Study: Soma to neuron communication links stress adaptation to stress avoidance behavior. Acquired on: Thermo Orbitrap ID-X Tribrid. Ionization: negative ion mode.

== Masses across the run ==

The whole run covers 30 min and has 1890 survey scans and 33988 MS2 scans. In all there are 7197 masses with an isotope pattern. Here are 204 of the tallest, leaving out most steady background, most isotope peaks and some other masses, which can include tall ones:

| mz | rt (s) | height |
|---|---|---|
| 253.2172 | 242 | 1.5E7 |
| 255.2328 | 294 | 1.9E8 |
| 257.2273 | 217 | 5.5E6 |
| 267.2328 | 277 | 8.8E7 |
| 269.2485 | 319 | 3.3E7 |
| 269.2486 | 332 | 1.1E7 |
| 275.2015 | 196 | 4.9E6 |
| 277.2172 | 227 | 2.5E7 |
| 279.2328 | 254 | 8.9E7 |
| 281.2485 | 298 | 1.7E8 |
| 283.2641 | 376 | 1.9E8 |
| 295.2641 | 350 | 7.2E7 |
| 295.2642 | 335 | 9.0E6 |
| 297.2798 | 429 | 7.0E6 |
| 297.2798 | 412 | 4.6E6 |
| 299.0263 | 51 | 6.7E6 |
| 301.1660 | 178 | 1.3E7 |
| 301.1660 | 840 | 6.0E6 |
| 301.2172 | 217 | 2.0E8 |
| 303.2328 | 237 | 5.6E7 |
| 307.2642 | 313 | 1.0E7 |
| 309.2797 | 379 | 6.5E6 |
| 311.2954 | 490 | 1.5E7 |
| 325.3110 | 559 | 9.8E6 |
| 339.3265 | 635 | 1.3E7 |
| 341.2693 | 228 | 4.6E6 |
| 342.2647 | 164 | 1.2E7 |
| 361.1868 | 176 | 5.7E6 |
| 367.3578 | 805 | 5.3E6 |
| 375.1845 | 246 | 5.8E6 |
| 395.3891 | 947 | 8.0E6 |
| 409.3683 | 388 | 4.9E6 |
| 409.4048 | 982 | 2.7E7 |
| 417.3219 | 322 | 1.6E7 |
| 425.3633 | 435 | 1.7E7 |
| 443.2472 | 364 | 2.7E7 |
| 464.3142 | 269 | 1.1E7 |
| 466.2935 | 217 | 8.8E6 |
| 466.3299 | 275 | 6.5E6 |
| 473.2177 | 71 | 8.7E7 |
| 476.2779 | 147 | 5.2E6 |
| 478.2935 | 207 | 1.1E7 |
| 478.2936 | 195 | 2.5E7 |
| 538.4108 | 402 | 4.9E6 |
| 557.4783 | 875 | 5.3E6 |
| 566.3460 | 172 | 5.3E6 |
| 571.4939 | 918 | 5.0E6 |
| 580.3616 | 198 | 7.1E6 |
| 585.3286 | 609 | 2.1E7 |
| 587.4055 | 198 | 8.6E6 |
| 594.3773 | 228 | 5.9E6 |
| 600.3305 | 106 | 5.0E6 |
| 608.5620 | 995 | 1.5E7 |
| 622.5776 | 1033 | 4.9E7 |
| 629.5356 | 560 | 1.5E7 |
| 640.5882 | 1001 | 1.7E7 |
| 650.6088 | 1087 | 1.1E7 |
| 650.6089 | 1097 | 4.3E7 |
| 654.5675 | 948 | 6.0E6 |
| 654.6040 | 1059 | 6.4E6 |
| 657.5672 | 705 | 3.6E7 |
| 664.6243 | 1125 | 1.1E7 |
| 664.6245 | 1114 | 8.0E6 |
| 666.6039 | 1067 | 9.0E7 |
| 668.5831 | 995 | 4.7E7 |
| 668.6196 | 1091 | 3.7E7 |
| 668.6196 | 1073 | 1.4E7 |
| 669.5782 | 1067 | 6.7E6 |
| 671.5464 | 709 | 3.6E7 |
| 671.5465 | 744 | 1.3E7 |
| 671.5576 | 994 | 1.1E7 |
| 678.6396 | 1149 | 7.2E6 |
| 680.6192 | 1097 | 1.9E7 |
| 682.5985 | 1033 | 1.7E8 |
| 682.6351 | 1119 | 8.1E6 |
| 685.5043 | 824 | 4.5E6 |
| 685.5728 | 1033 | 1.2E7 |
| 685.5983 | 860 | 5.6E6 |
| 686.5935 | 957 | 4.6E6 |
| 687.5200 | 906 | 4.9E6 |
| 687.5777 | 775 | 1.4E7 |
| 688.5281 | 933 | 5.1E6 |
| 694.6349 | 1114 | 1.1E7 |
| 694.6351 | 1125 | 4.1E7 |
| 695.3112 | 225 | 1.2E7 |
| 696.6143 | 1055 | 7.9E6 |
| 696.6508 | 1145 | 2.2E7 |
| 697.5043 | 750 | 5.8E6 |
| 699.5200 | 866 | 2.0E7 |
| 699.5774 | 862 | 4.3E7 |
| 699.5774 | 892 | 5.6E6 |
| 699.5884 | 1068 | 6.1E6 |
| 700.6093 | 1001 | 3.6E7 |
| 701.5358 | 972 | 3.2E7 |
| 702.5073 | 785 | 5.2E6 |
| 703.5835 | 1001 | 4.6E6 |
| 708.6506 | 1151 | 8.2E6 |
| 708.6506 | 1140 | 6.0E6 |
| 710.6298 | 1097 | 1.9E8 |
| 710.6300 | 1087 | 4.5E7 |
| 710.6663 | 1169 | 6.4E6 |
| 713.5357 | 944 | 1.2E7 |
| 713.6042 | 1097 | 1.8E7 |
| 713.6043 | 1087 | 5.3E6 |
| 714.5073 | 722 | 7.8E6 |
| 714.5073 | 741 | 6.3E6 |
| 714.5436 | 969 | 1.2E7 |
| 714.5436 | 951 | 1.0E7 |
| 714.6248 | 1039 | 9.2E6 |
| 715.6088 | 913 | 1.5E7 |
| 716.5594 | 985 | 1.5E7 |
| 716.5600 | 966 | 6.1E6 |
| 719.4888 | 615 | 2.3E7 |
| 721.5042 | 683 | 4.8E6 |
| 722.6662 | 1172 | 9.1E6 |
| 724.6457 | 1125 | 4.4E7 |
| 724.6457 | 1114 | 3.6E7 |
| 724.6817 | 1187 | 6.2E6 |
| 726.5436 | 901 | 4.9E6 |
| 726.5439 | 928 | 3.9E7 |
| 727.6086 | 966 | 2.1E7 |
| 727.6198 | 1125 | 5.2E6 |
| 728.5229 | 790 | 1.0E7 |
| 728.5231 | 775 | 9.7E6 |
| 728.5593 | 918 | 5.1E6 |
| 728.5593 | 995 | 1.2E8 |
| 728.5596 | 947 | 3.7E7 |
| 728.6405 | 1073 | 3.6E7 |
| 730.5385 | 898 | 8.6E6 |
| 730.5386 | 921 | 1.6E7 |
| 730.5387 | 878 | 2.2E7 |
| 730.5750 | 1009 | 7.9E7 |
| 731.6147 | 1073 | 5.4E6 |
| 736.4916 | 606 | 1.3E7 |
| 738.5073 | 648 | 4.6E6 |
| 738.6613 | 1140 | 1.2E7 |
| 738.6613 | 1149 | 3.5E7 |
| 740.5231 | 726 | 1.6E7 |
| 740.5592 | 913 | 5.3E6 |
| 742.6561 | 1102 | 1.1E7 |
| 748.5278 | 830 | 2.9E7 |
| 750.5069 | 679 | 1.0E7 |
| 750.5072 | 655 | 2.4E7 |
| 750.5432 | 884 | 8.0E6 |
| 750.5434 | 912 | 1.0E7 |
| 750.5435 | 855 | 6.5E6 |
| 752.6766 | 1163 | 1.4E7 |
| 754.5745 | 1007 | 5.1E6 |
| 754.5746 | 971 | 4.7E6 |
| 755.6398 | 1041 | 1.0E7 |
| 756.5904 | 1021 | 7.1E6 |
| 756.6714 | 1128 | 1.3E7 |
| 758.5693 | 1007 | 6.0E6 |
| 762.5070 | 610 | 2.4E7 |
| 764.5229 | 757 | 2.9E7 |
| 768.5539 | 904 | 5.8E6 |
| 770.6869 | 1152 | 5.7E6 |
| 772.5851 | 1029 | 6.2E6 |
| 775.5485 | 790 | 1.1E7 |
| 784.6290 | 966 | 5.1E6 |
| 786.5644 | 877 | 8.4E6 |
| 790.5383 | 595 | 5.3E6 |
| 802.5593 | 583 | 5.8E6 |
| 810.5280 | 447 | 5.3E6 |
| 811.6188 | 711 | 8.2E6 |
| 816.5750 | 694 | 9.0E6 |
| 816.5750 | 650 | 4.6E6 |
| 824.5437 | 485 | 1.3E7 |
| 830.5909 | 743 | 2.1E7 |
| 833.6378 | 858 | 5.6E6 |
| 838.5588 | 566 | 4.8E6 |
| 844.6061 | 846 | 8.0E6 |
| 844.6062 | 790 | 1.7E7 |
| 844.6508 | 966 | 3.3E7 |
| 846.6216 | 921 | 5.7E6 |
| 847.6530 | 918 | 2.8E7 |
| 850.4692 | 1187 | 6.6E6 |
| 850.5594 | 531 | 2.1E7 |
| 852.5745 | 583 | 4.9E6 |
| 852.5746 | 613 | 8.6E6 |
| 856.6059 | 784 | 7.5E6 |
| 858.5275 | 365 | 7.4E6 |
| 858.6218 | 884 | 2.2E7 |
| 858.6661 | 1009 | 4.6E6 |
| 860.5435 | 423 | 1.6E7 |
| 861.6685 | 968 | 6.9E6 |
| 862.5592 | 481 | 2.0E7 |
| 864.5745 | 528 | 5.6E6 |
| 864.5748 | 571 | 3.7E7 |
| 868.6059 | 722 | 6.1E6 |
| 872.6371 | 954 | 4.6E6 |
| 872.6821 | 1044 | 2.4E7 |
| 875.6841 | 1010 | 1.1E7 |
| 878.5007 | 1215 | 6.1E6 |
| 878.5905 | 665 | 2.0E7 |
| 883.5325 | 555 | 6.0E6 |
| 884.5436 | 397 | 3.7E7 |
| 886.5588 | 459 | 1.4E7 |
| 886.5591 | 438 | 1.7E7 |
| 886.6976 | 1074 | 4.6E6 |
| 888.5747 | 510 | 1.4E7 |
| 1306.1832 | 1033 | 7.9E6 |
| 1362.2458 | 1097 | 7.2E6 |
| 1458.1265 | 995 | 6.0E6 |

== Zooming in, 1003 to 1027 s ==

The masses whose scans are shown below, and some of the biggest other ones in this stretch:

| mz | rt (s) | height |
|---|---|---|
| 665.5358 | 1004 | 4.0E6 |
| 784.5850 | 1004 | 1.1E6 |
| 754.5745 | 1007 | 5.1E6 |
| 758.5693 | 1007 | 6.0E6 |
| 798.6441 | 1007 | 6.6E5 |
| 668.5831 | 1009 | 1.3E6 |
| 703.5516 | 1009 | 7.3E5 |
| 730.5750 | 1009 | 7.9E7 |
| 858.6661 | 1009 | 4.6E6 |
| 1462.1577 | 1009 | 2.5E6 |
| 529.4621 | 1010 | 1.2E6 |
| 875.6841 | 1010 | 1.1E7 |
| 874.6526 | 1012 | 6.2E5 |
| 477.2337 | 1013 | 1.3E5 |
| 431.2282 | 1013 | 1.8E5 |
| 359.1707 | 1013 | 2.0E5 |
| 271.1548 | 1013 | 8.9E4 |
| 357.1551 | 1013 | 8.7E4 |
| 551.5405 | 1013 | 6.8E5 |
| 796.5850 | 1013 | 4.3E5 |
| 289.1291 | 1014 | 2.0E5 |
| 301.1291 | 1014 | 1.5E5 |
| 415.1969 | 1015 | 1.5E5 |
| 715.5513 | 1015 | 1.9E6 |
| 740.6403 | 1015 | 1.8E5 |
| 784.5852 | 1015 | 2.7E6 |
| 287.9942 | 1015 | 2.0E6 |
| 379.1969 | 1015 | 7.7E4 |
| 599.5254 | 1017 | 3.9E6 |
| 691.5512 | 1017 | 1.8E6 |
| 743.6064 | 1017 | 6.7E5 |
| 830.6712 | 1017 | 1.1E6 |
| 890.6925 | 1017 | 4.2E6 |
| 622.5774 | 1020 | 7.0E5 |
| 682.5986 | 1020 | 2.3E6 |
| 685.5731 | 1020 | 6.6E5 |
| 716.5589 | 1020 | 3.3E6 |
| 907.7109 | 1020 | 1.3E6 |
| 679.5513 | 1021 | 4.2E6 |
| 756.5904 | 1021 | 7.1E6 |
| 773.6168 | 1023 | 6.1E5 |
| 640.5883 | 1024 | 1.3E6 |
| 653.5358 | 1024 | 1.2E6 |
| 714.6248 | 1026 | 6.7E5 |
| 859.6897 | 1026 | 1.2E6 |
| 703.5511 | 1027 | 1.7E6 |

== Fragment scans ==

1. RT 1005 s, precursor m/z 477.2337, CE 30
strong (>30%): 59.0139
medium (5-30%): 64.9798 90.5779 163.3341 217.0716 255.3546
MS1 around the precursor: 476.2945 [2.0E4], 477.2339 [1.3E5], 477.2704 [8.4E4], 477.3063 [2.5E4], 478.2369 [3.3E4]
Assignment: Ion formula probably C22H37O11-. (p = 0.73)

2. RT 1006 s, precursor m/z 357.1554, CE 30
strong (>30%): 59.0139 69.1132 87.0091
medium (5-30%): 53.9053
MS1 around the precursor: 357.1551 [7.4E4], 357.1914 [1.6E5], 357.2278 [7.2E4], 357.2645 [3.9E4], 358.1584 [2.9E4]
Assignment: Ion formula C17H25O8-; adduct and structure open. (p = 0.97) The spectrum may be mixed.

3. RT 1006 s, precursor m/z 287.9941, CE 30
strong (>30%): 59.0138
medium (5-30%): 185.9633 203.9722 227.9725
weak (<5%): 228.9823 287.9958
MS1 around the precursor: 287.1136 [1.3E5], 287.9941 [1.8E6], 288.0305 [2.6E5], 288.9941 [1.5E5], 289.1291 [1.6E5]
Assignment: Mass differences fit C2H4O2 to 227.9725.

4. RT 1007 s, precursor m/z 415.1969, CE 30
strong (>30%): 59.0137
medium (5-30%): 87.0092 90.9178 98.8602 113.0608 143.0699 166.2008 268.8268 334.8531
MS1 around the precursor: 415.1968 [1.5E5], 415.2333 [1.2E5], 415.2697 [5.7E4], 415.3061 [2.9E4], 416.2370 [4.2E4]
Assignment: Ion formula C20H31O9-; adduct and structure open. This scan alone may not settle the call. (p = 0.94) The spectrum may be mixed.

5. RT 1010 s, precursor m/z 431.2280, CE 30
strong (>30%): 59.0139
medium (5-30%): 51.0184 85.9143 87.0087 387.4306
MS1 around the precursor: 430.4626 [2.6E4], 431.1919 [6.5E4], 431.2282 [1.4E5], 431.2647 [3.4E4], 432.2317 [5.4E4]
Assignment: Ion formula C21H35O9-; adduct and structure open. This scan alone may not settle the call. (p = 0.94)

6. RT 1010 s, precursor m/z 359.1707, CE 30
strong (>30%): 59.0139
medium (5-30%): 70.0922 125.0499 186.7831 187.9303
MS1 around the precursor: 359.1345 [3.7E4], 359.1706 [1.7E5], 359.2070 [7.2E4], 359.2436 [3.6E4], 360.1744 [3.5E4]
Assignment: Ion formula probably C17H27O8-. (p = 0.68)

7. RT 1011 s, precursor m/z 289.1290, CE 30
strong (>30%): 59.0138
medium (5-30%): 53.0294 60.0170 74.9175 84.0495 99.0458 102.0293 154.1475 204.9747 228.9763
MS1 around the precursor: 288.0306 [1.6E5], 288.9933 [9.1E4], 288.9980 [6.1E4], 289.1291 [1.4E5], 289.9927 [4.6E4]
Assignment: Ion formula C13H21O7-; adduct and structure open. This scan alone may not settle the call. (p = 0.93) The spectrum may be mixed.

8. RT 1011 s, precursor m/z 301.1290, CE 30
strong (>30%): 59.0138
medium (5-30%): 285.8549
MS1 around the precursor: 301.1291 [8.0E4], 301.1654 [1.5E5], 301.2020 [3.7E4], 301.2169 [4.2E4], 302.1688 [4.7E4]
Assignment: Ion formula C14H21O7-; adduct and structure open. This scan alone may not settle the call. (p = 0.94) The spectrum may be mixed.

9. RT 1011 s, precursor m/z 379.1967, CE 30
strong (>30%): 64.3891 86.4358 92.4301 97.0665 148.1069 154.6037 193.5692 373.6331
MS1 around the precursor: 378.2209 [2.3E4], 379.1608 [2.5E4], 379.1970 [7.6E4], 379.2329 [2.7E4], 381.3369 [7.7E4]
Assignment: Ion formula probably C17H31O9-. Another ion of the same compound would help confirm this. Much of the strong signal is not assigned to this ion.

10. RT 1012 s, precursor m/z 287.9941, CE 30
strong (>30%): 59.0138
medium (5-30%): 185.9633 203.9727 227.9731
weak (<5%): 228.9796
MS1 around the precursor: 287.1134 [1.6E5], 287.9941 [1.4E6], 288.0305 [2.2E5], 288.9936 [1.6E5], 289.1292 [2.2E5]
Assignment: Mass differences fit C2H4O2 to 227.9731.

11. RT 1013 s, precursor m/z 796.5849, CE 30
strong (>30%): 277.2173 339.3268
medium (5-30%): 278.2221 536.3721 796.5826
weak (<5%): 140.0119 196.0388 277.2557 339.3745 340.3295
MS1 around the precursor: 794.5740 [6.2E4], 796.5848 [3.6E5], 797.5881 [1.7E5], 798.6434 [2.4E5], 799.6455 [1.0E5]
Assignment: Fragments are those of a phosphatidylethanolamine. Mass fits PE 18:3_22:0, C45H84NO8P, as [M-H]-.

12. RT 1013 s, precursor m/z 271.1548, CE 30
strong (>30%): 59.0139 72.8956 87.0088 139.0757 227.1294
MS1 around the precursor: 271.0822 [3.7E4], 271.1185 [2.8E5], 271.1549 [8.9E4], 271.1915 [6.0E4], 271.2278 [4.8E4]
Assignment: Ion formula C14H23O5-; adduct and structure open. (p = 0.97)

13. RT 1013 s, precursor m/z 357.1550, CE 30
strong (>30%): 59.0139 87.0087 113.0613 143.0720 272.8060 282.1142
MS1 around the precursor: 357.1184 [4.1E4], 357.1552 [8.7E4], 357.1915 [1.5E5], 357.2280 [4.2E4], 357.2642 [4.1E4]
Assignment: Ion formula C17H25O8-; adduct and structure open. (p = 0.95)

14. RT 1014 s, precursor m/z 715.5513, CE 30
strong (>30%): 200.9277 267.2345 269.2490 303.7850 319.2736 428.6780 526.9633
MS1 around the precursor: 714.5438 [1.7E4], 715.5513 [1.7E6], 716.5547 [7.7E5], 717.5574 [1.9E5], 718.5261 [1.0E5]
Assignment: Ion formula probably C44H75O7-. This scan alone may not settle the call. Much of the strong signal is not assigned to this ion.

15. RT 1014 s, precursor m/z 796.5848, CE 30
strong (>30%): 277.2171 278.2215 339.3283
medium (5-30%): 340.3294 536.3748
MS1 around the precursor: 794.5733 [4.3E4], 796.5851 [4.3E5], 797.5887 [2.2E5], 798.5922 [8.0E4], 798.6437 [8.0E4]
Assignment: Likely formula C45H84NO8P ([M-H]-, ion C45H83NO8P-).

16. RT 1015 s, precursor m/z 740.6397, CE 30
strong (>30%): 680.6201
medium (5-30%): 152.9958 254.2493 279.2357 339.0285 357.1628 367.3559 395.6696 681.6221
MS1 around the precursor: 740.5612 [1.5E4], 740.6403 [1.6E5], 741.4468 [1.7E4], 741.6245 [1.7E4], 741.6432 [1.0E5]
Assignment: Likely formula C42H83NO5 ([M+CH3COO]-, ion C44H86NO7-). (p = 0.95) Class: Sphingolipids.

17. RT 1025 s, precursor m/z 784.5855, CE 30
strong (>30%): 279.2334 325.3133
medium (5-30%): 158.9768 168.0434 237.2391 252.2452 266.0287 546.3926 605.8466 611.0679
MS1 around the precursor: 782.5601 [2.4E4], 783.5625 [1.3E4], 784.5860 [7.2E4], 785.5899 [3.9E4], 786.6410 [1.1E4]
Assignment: Ion formula probably C44H83NO8P-.

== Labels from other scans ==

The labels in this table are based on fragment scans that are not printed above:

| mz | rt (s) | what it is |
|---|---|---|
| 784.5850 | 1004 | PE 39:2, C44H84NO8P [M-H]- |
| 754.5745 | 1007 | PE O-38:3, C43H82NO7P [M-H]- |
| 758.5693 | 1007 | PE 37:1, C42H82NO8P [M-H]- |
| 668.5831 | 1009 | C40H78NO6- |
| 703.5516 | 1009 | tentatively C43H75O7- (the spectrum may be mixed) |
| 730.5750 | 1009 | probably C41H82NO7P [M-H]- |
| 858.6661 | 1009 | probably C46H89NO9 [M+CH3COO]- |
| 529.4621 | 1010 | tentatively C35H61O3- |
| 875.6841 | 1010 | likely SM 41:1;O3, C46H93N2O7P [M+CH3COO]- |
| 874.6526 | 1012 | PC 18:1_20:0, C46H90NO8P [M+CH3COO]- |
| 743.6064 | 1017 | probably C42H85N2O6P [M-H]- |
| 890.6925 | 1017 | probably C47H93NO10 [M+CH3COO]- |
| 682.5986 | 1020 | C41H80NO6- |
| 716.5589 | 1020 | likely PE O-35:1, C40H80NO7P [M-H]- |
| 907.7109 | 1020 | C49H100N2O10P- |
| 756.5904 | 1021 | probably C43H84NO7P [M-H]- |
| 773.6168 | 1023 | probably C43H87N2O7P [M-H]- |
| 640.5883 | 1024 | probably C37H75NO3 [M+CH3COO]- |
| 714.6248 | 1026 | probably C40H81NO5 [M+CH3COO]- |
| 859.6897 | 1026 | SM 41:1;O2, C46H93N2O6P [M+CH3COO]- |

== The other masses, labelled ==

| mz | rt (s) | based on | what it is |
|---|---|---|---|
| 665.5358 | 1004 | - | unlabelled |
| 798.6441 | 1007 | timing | probably [M-H]- of the molecule that gives 858.6661 (C46H89NO9) |
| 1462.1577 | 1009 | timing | probably [2M-H]- of the molecule that gives 730.5750 (C41H82NO7P) |
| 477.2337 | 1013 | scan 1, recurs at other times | tentatively C22H37O11- (perhaps background, or a peak's tail) |
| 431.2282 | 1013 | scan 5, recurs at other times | probably C21H35O9- (perhaps background, or a peak's tail) |
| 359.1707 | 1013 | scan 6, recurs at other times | tentatively C17H27O8- (perhaps background, or a peak's tail) |
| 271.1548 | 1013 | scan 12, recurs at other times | C14H23O5- (perhaps background, or a peak's tail) |
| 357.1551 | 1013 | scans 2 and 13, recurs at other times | C17H25O8- (the spectrum may be mixed) (perhaps background, or a peak's tail) |
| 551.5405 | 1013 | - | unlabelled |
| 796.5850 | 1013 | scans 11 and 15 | PE 18:3_22:0, C45H84NO8P [M-H]- |
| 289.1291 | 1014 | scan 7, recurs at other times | probably C13H21O7- (the spectrum may be mixed) (perhaps background, or a peak's tail) |
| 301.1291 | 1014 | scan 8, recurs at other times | probably C14H21O7- (the spectrum may be mixed) (perhaps background, or a peak's tail) |
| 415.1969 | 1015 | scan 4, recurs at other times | probably C20H31O9- (the spectrum may be mixed) (perhaps background, or a peak's tail) |
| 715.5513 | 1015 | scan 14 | tentatively C44H75O7- (the spectrum may be mixed) |
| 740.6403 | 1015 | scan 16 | probably C42H83NO5 [M+CH3COO]- |
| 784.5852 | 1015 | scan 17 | tentatively C44H83NO8P- |
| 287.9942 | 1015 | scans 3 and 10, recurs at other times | unlabelled (perhaps background, or a peak's tail) |
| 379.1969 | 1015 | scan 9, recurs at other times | tentatively C17H31O9- (the spectrum may be mixed) (perhaps background, or a peak's tail) |
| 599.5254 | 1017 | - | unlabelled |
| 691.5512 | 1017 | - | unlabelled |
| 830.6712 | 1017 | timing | probably [M-H]- of the molecule that gives 890.6925 (C47H93NO10) |
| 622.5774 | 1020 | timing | probably [M-H]- of the molecule that gives 682.5986 (C39H77NO4) |
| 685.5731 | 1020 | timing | probably [M+NO3]- of the molecule that gives 682.5986 (C39H77NO4) |
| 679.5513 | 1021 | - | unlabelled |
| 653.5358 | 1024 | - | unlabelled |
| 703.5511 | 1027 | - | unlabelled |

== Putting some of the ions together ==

- At 1009 s, 2 masses probably come from one molecule, C41H82NO7P: 730.5750 [M-H]- and 1462.1577 [2M-H]-.
- At 1009 s, 2 masses probably come from one molecule, C46H89NO9: 858.6661 [M+CH3COO]- and 798.6441 [M-H]-.
- At 1017 s, 2 masses probably come from one molecule, C47H93NO10: 890.6925 [M+CH3COO]- and 830.6712 [M-H]-.
- At 1020 s, 3 masses probably come from one molecule, C39H77NO4: 682.5986 [M+CH3COO]-, 622.5774 [M-H]- and 685.5731 [M+NO3]-.